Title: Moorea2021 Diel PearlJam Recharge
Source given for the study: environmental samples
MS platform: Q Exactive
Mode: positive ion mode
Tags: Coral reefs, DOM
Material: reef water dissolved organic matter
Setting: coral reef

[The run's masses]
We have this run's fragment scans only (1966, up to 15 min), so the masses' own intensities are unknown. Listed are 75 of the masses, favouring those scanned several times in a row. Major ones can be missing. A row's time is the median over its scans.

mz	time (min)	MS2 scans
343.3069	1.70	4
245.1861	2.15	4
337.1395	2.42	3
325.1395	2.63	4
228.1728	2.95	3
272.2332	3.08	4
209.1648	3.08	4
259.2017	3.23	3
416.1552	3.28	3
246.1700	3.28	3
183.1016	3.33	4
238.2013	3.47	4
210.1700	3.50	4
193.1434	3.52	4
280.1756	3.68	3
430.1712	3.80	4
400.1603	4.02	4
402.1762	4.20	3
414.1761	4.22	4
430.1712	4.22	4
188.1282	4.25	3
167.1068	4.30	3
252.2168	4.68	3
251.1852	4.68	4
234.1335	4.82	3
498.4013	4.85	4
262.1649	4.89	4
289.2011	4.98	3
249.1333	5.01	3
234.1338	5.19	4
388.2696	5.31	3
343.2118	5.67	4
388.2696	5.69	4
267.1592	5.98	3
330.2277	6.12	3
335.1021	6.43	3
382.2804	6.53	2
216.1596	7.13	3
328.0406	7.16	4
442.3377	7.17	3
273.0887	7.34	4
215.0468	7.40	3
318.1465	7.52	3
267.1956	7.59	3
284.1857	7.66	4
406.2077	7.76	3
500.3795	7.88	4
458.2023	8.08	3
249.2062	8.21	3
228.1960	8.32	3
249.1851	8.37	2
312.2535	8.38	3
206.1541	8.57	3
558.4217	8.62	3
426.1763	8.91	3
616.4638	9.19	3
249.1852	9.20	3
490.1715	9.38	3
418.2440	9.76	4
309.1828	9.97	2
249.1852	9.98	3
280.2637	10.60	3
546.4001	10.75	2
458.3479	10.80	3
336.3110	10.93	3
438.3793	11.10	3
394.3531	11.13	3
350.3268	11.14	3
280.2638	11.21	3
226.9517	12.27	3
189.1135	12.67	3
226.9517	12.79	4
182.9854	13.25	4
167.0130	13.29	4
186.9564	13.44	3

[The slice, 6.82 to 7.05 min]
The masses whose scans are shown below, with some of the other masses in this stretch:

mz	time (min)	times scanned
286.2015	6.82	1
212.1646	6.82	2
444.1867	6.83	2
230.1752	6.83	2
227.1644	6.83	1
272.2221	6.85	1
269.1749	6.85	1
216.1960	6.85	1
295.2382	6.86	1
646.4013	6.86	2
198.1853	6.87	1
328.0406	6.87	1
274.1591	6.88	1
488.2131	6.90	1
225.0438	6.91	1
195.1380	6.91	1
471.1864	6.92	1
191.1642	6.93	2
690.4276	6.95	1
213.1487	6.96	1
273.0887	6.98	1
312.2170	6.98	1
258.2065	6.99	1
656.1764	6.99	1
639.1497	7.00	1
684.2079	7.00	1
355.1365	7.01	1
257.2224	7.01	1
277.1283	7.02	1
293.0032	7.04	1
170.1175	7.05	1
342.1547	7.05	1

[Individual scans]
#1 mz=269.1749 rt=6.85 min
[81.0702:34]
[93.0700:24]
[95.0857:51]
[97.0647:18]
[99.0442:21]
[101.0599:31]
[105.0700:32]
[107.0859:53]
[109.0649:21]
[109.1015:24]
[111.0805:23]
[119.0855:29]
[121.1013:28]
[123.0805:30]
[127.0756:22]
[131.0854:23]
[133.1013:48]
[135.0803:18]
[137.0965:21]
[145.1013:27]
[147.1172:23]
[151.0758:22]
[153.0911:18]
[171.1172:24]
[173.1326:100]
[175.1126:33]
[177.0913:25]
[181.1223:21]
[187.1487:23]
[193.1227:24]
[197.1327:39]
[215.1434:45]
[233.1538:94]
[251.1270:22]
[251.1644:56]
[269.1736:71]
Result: The ion is C15H25O4+.
Peak formulas, by exact mass:
- 81.0702: C6H9+
- 93.0700: C7H9+
- 95.0857: C7H11+
- 97.0647: C6H9O+
- 99.0442: C5H7O2+
- 101.0599: C5H9O2+
- 105.0700: C8H9+
- 107.0859: C8H11+
- 109.0649: C7H9O+
- 109.1015: C8H13+
- 111.0805: C7H11O+
- 119.0855: C9H11+
- 121.1013: C9H13+
- 123.0805: C8H11O+
- 127.0756: C7H11O2+
- 131.0854: C10H11+
- 133.1013: C10H13+
- 135.0803: C9H11O+
- 137.0965: C9H13O+
- 145.1013: C11H13+
- 147.1172: C11H15+
- 151.0758: C9H11O2+
- 153.0911: C9H13O2+
- 171.1172: C13H15+
- 173.1326: C13H17+
- 175.1126: C12H15O+
- 181.1223: C11H17O2+ (C4H8O2 lost)
- 187.1487: C14H19+
- 193.1227: C12H17O2+ (C3H8O2 lost)
- 197.1327: C15H17+
- 215.1434: C15H19O+ (3 H2O lost)
- 233.1538: C15H21O2+ (2 H2O lost)
- 251.1644: C15H23O3+ (H2O lost)
- 269.1736: C15H25O4+ precursor

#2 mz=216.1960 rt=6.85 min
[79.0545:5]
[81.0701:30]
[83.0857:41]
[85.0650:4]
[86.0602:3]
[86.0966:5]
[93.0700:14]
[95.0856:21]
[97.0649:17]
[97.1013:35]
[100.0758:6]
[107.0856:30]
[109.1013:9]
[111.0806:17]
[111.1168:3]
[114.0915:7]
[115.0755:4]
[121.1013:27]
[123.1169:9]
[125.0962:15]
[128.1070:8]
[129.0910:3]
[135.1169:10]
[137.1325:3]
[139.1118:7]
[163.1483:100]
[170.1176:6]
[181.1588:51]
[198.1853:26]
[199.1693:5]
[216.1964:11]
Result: The ion is C12H26NO2+.
Peak formulas, by exact mass:
- 79.0545: C6H7+
- 81.0701: C6H9+
- 83.0857: C6H11+
- 85.0650: C5H9O+
- 86.0966: C5H12N+
- 93.0700: C7H9+
- 95.0856: C7H11+
- 97.0649: C6H9O+
- 97.1013: C7H13+
- 100.0758: C5H10NO+
- 107.0856: C8H11+
- 109.1013: C8H13+
- 111.0806: C7H11O+
- 114.0915: C6H12NO+
- 115.0755: C6H11O2+
- 121.1013: C9H13+
- 123.1169: C9H15+
- 128.1070: C7H14NO+ (C5H12O lost)
- 135.1169: C10H15+
- 139.1118: C9H15O+
- 163.1483: C12H19+ (2 H2O + NH3 lost)
- 181.1588: C12H21O+ (H2O + NH3 lost)
- 198.1853: C12H24NO+ (H2O lost)
- 199.1693: C12H23O2+ (NH3 lost)
- 216.1964: C12H26NO2+ precursor

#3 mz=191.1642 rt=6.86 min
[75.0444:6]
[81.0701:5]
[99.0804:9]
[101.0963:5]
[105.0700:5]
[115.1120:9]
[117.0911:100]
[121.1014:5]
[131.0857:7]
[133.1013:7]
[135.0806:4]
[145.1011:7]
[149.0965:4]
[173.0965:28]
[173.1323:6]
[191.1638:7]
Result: C10H23O3+; most likely C10H22O3 as [M+H]+. No structure assigned.
Peak formulas, by exact mass:
- 75.0444: C3H7O2+
- 81.0701: C6H9+
- 99.0804: C6H11O+
- 101.0963: C6H13O+ (C4H10O2 lost)
- 115.1120: C7H15O+ (C3H8O2 lost)
- 117.0911: C6H13O2+ (C4H10O lost)
- 121.1014: C9H13+
- 191.1638: C10H23O3+ precursor

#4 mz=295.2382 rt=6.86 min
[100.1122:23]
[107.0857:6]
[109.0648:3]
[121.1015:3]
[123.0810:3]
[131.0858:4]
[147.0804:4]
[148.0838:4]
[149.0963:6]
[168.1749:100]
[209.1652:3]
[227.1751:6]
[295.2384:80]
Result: The ion is C17H31N2O2+.
Peak formulas, by exact mass:
- 100.1122: C6H14N+
- 107.0857: C8H11+
- 149.0963: C10H13O+
- 168.1749: C11H22N+
- 227.1751: C12H23N2O2+ (C5H8 lost)
- 295.2384: C17H31N2O2+ precursor

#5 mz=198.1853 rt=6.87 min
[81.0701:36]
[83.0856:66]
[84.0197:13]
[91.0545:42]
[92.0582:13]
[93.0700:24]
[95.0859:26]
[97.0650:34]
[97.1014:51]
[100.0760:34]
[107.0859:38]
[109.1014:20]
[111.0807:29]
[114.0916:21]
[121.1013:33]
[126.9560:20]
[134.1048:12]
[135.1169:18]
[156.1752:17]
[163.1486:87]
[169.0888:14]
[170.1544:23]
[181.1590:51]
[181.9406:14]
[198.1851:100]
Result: The ion is C12H24NO+.
Peak formulas, by exact mass:
- 81.0701: C6H9+
- 83.0856: C6H11+
- 91.0545: C7H7+
- 93.0700: C7H9+
- 95.0859: C7H11+
- 97.0650: C6H9O+
- 97.1014: C7H13+
- 100.0760: C5H10NO+ (C7H14 lost)
- 107.0859: C8H11+
- 109.1014: C8H13+ (C4H11NO lost)
- 111.0807: C7H11O+ (C5H13N lost)
- 114.0916: C6H12NO+ (C6H12 lost)
- 121.1013: C9H13+
- 135.1169: C10H15+
- 156.1752: C10H22N+ (C2H2O lost)
- 163.1486: C12H19+ (H2O + NH3 lost)
- 170.1544: C10H20NO+ (C2H4 lost)
- 181.1590: C12H21O+ (NH3 lost)
- 198.1851: C12H24NO+ precursor

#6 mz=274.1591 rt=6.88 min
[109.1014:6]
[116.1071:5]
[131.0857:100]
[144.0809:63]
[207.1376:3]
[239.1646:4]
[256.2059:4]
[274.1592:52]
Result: C20H20N+; most likely C20H19N as [M+H]+. No structure assigned.
Peak formulas, by exact mass:
- 109.1014: C8H13+
- 131.0857: C10H11+
- 144.0809: C10H10N+
- 274.1592: C20H20N+ precursor

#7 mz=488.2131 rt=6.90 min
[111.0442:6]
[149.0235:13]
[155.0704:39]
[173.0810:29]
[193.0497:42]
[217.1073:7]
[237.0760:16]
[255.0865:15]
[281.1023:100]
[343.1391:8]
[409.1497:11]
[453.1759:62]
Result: C22H34NO11+; most likely C22H30O11 as [M+NH4]+. No structure assigned.
Peak formulas, by exact mass:
- 111.0442: C6H7O2+
- 149.0235: C8H5O3+
- 155.0704: C8H11O3+
- 173.0810: C8H13O4+
- 193.0497: C10H9O4+
- 217.1073: C10H17O5+
- 237.0760: C12H13O5+
- 255.0865: C12H15O6+
- 281.1023: C14H17O6+
- 343.1391: C16H23O8+
- 409.1497: C20H25O9+
- 453.1759: C22H29O10+ (H2O + NH3 lost)

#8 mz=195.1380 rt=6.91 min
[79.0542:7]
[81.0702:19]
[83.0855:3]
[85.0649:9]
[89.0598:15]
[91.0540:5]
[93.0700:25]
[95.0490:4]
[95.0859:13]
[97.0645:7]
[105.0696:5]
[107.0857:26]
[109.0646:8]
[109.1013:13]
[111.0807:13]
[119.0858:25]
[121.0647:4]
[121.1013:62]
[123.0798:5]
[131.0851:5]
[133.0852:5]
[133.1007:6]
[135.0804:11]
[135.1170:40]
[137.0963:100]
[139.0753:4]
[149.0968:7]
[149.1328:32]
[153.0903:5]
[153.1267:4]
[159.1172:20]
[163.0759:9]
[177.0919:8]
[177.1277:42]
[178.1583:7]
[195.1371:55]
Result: The ion is C12H19O2+.
Peak formulas, by exact mass:
- 79.0542: C6H7+
- 81.0702: C6H9+
- 85.0649: C5H9O+
- 91.0540: C7H7+
- 93.0700: C7H9+
- 95.0490: C6H7O+
- 95.0859: C7H11+
- 97.0645: C6H9O+ (C6H10O lost)
- 105.0696: C8H9+ (C4H10O2 lost)
- 107.0857: C8H11+ (C4H8O2 lost)
- 109.0646: C7H9O+ (C5H10O lost)
- 109.1013: C8H13+ (C4H6O2 lost)
- 111.0807: C7H11O+ (C5H8O lost)
- 119.0858: C9H11+ (C3H8O2 lost)
- 121.1013: C9H13+ (C3H6O2 lost)
- 123.0798: C8H11O+ (C4H8O lost)
- 131.0851: C10H11+
- 133.1007: C10H13+ (C2H6O2 lost)
- 135.0804: C9H11O+ (C3H8O lost)
- 135.1170: C10H15+ (C2H4O2 lost)
- 137.0963: C9H13O+ (C3H6O lost)
- 149.0968: C10H13O+ (C2H6O lost)
- 149.1328: C11H17+ (CH2O2 lost)
- 153.0903: C9H13O2+ (C3H6 lost)
- 153.1267: C10H17O+ (C2H2O lost)
- 159.1172: C12H15+ (2 H2O lost)
- 177.1277: C12H17O+ (H2O lost)
- 195.1371: C12H19O2+ precursor

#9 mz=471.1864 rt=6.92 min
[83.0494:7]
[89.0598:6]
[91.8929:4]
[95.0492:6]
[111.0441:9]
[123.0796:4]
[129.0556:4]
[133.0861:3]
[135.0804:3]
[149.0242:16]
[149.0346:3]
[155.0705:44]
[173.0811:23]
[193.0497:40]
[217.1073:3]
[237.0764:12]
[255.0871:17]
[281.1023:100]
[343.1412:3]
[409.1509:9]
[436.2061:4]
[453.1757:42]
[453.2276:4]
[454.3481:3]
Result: Comes out with scan 7, and together they fit one molecule, C22H30O11, as [M+NH4]+ there and [M+H]+ here. That would make the ion C22H31O11+.
Peak formulas, by exact mass:
- 83.0494: C5H7O+
- 89.0598: C4H9O2+
- 95.0492: C6H7O+
- 111.0441: C6H7O2+
- 149.0242: C8H5O3+
- 155.0705: C8H11O3+
- 173.0811: C8H13O4+
- 193.0497: C10H9O4+
- 237.0764: C12H13O5+
- 255.0871: C12H15O6+
- 281.1023: C14H17O6+
- 409.1509: C20H25O9+ (C2H6O2 lost)
- 453.1757: C22H29O10+ (H2O lost)

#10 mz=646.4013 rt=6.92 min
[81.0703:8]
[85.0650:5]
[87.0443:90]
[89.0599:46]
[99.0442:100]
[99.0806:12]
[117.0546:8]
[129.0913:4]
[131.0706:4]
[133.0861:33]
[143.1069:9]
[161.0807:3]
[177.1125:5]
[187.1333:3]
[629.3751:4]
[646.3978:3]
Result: C29H60NO14+; most likely C29H56O14 as [M+NH4]+. No structure assigned.
Chance of each structure for C29H56O14 [M+NH4]+:
- C#CCOCCOCCOCCOCCOCCOCCOCCOCCOCCOCCOCCOCCOCCO (21%)
- other (79%)
Peak formulas, by exact mass:
- 81.0703: C6H9+
- 85.0650: C5H9O+
- 87.0443: C4H7O2+
- 89.0599: C4H9O2+
- 99.0442: C5H7O2+
- 99.0806: C6H11O+
- 117.0546: C5H9O3+
- 131.0706: C6H11O3+
- 133.0861: C6H13O3+
- 143.1069: C8H15O2+
- 177.1125: C8H17O4+
- 646.3978: C29H60NO14+ precursor

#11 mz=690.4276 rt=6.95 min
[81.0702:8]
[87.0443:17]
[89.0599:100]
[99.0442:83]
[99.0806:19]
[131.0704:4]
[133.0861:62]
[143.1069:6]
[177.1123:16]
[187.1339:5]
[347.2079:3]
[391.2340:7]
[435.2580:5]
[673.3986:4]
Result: C31H64NO15+; most likely C31H60O15 as [M+NH4]+. No structure assigned. Class: Organooxygen compounds.
Chance of each structure for C31H60O15 [M+NH4]+:
- C#CCOCCOCCOCCOCCOCCOCCOCCOCCOCCOCCOCCOCCOCCOCCO (19%)
- C=CC(=O)OCCOCCOCCOCCOCCOCCOCCOCCOCCOCCOCCOCCOCCOCC (6%)
- other (75%)
Peak formulas, by exact mass:
- 81.0702: C6H9+
- 87.0443: C4H7O2+
- 89.0599: C4H9O2+
- 99.0442: C5H7O2+
- 99.0806: C6H11O+
- 131.0704: C6H11O3+
- 133.0861: C6H13O3+
- 143.1069: C8H15O2+
- 177.1123: C8H17O4+
- 187.1339: C10H19O3+

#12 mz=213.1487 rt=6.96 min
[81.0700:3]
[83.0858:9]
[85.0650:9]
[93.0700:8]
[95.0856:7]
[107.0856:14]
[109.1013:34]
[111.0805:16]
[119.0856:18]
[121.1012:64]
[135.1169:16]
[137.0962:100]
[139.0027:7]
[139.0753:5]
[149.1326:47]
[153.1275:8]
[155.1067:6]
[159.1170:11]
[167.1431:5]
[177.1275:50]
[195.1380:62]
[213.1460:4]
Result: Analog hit: Loliolide | CC1(C)CC(O)CC2(C)OC(=O)C=C12 | [M+H]+ | delta +16.0313 | +CH4. Formula C12H20O3, [M+H]+. The formula is firmer than the structure.
Peak formulas, by exact mass:
- 81.0700: C6H9+
- 93.0700: C7H9+
- 95.0856: C7H11+
- 107.0856: C8H11+
- 109.1013: C8H13+
- 111.0805: C7H11O+
- 119.0856: C9H11+
- 121.1012: C9H13+ (C3H8O3 lost)
- 135.1169: C10H15+ (C2H6O3 lost)
- 137.0962: C9H13O+ (C3H8O2 lost)
- 139.0753: C8H11O2+ (C4H10O lost)
- 149.1326: C11H17+ (CH2O2 + H2O lost)
- 153.1275: C10H17O+ (C2H4O2 lost)
- 159.1170: C12H15+ (3 H2O lost)
- 167.1431: C11H19O+ (CH2O2 lost)
- 177.1275: C12H17O+ (2 H2O lost)
- 195.1380: C12H19O2+ (H2O lost)

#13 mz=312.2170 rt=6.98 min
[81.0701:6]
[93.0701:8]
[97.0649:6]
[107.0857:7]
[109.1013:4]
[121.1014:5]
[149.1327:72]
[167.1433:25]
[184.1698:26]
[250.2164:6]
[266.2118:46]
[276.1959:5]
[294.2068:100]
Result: The ion is C17H30NO4+.
Peak formulas, by exact mass:
- 81.0701: C6H9+
- 93.0701: C7H9+
- 97.0649: C6H9O+
- 107.0857: C8H11+
- 121.1014: C9H13+
- 149.1327: C11H17+
- 167.1433: C11H19O+
- 184.1698: C11H22NO+
- 250.2164: C16H28NO+ (CH2O3 lost)
- 266.2118: C16H28NO2+ (CH2O2 lost)
- 276.1959: C17H26NO2+ (2 H2O lost)
- 294.2068: C17H28NO3+ (H2O lost)

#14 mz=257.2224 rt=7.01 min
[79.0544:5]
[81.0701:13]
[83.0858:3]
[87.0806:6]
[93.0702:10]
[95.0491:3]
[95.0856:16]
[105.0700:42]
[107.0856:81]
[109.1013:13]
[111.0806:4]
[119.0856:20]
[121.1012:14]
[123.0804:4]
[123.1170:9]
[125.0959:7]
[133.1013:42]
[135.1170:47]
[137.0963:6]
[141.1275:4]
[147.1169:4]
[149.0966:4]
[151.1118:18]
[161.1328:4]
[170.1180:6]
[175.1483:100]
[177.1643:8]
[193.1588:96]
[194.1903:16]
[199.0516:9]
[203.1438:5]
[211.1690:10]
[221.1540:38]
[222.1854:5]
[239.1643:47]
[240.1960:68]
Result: The ion is C14H29N2O2+.
Peak formulas, by exact mass:
- 79.0544: C6H7+
- 81.0701: C6H9+
- 87.0806: C5H11O+
- 93.0702: C7H9+
- 95.0856: C7H11+
- 105.0700: C8H9+
- 107.0856: C8H11+
- 109.1013: C8H13+
- 119.0856: C9H11+
- 121.1012: C9H13+
- 123.1170: C9H15+
- 125.0959: C8H13O+
- 133.1013: C10H13+
- 135.1170: C10H15+
- 137.0963: C9H13O+
- 147.1169: C11H15+
- 161.1328: C12H17+
- 170.1180: C9H16NO2+ (C5H13N lost)
- 175.1483: C13H19+
- 177.1643: C13H21+
- 193.1588: C13H21O+
- 194.1903: C13H24N+ (CH5NO2 lost)
- 211.1690: C13H23O2+ (CH6N2 lost)
- 222.1854: C14H24NO+ (H2O + NH3 lost)
- 240.1960: C14H26NO2+ (NH3 lost)

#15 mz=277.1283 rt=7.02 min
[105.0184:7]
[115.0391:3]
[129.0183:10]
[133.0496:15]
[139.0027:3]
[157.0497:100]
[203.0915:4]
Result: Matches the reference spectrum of Triethyl citrate. Formula C12H20O7, ion [M+H]+, structure O=C(OCC)C(O)(CC(=O)OCC)CC(=O)OCC. Belongs to Organic acids and derivatives / Carboxylic acids and derivatives.
Peak formulas, by exact mass:
- 105.0184: C3H5O4+
- 115.0391: C5H7O3+
- 129.0183: C5H5O4+
- 133.0496: C5H9O4+
- 157.0497: C7H9O4+
- 203.0915: C9H15O5+ (C3H6O2 lost)

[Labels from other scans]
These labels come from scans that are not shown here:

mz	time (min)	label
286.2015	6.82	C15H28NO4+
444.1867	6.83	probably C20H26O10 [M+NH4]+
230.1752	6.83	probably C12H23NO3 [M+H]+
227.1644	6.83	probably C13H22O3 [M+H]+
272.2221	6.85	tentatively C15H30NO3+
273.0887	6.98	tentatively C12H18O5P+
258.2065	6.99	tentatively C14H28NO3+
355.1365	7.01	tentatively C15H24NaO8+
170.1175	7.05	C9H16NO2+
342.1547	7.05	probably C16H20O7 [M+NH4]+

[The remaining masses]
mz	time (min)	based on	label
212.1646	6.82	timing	probably [M+H-H2O]+ of the molecule that gives 230.1752 (C12H23NO3)
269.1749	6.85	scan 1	C15H25O4+
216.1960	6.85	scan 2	C12H26NO2+
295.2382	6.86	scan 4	C17H31N2O2+
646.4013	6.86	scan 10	probably C29H56O14 [M+NH4]+, in a PEG-type series, so probably a contaminant
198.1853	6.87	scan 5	C12H24NO+
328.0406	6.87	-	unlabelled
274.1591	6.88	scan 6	probably C20H19N [M+H]+
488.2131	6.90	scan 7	probably C22H30O11 [M+NH4]+
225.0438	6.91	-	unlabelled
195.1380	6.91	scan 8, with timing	probably [M+H-H2O]+ of the molecule that gives 213.1487 (C12H20O3)
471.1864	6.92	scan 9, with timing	probably [M+H]+ of the molecule that gives 488.2131 (C22H30O11)
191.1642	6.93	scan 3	probably C10H22O3 [M+H]+
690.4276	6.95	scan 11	probably C31H60O15 [M+NH4]+, in a PEG-type series, so probably a contaminant
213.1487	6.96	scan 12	probably C12H20O3 [M+H]+
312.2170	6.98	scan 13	C17H30NO4+
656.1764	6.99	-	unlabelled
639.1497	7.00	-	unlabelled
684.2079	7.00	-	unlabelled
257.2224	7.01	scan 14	C14H29N2O2+
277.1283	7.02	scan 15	putatively Triethyl citrate, C12H20O7 [M+H]+, usually a lab contaminant
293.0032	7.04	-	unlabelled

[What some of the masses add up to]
- At 6.83 min, 2 masses probably come from one molecule, C12H23NO3: 230.1752 [M+H]+ and 212.1646 [M+H-H2O]+.
- At 6.90 min, 2 masses probably come from one molecule, C22H30O11: 488.2131 [M+NH4]+ and 471.1864 [M+H]+.
- At 6.96 min, 2 masses probably come from one molecule, C12H20O3: 213.1487 [M+H]+ and 195.1380 [M+H-H2O]+.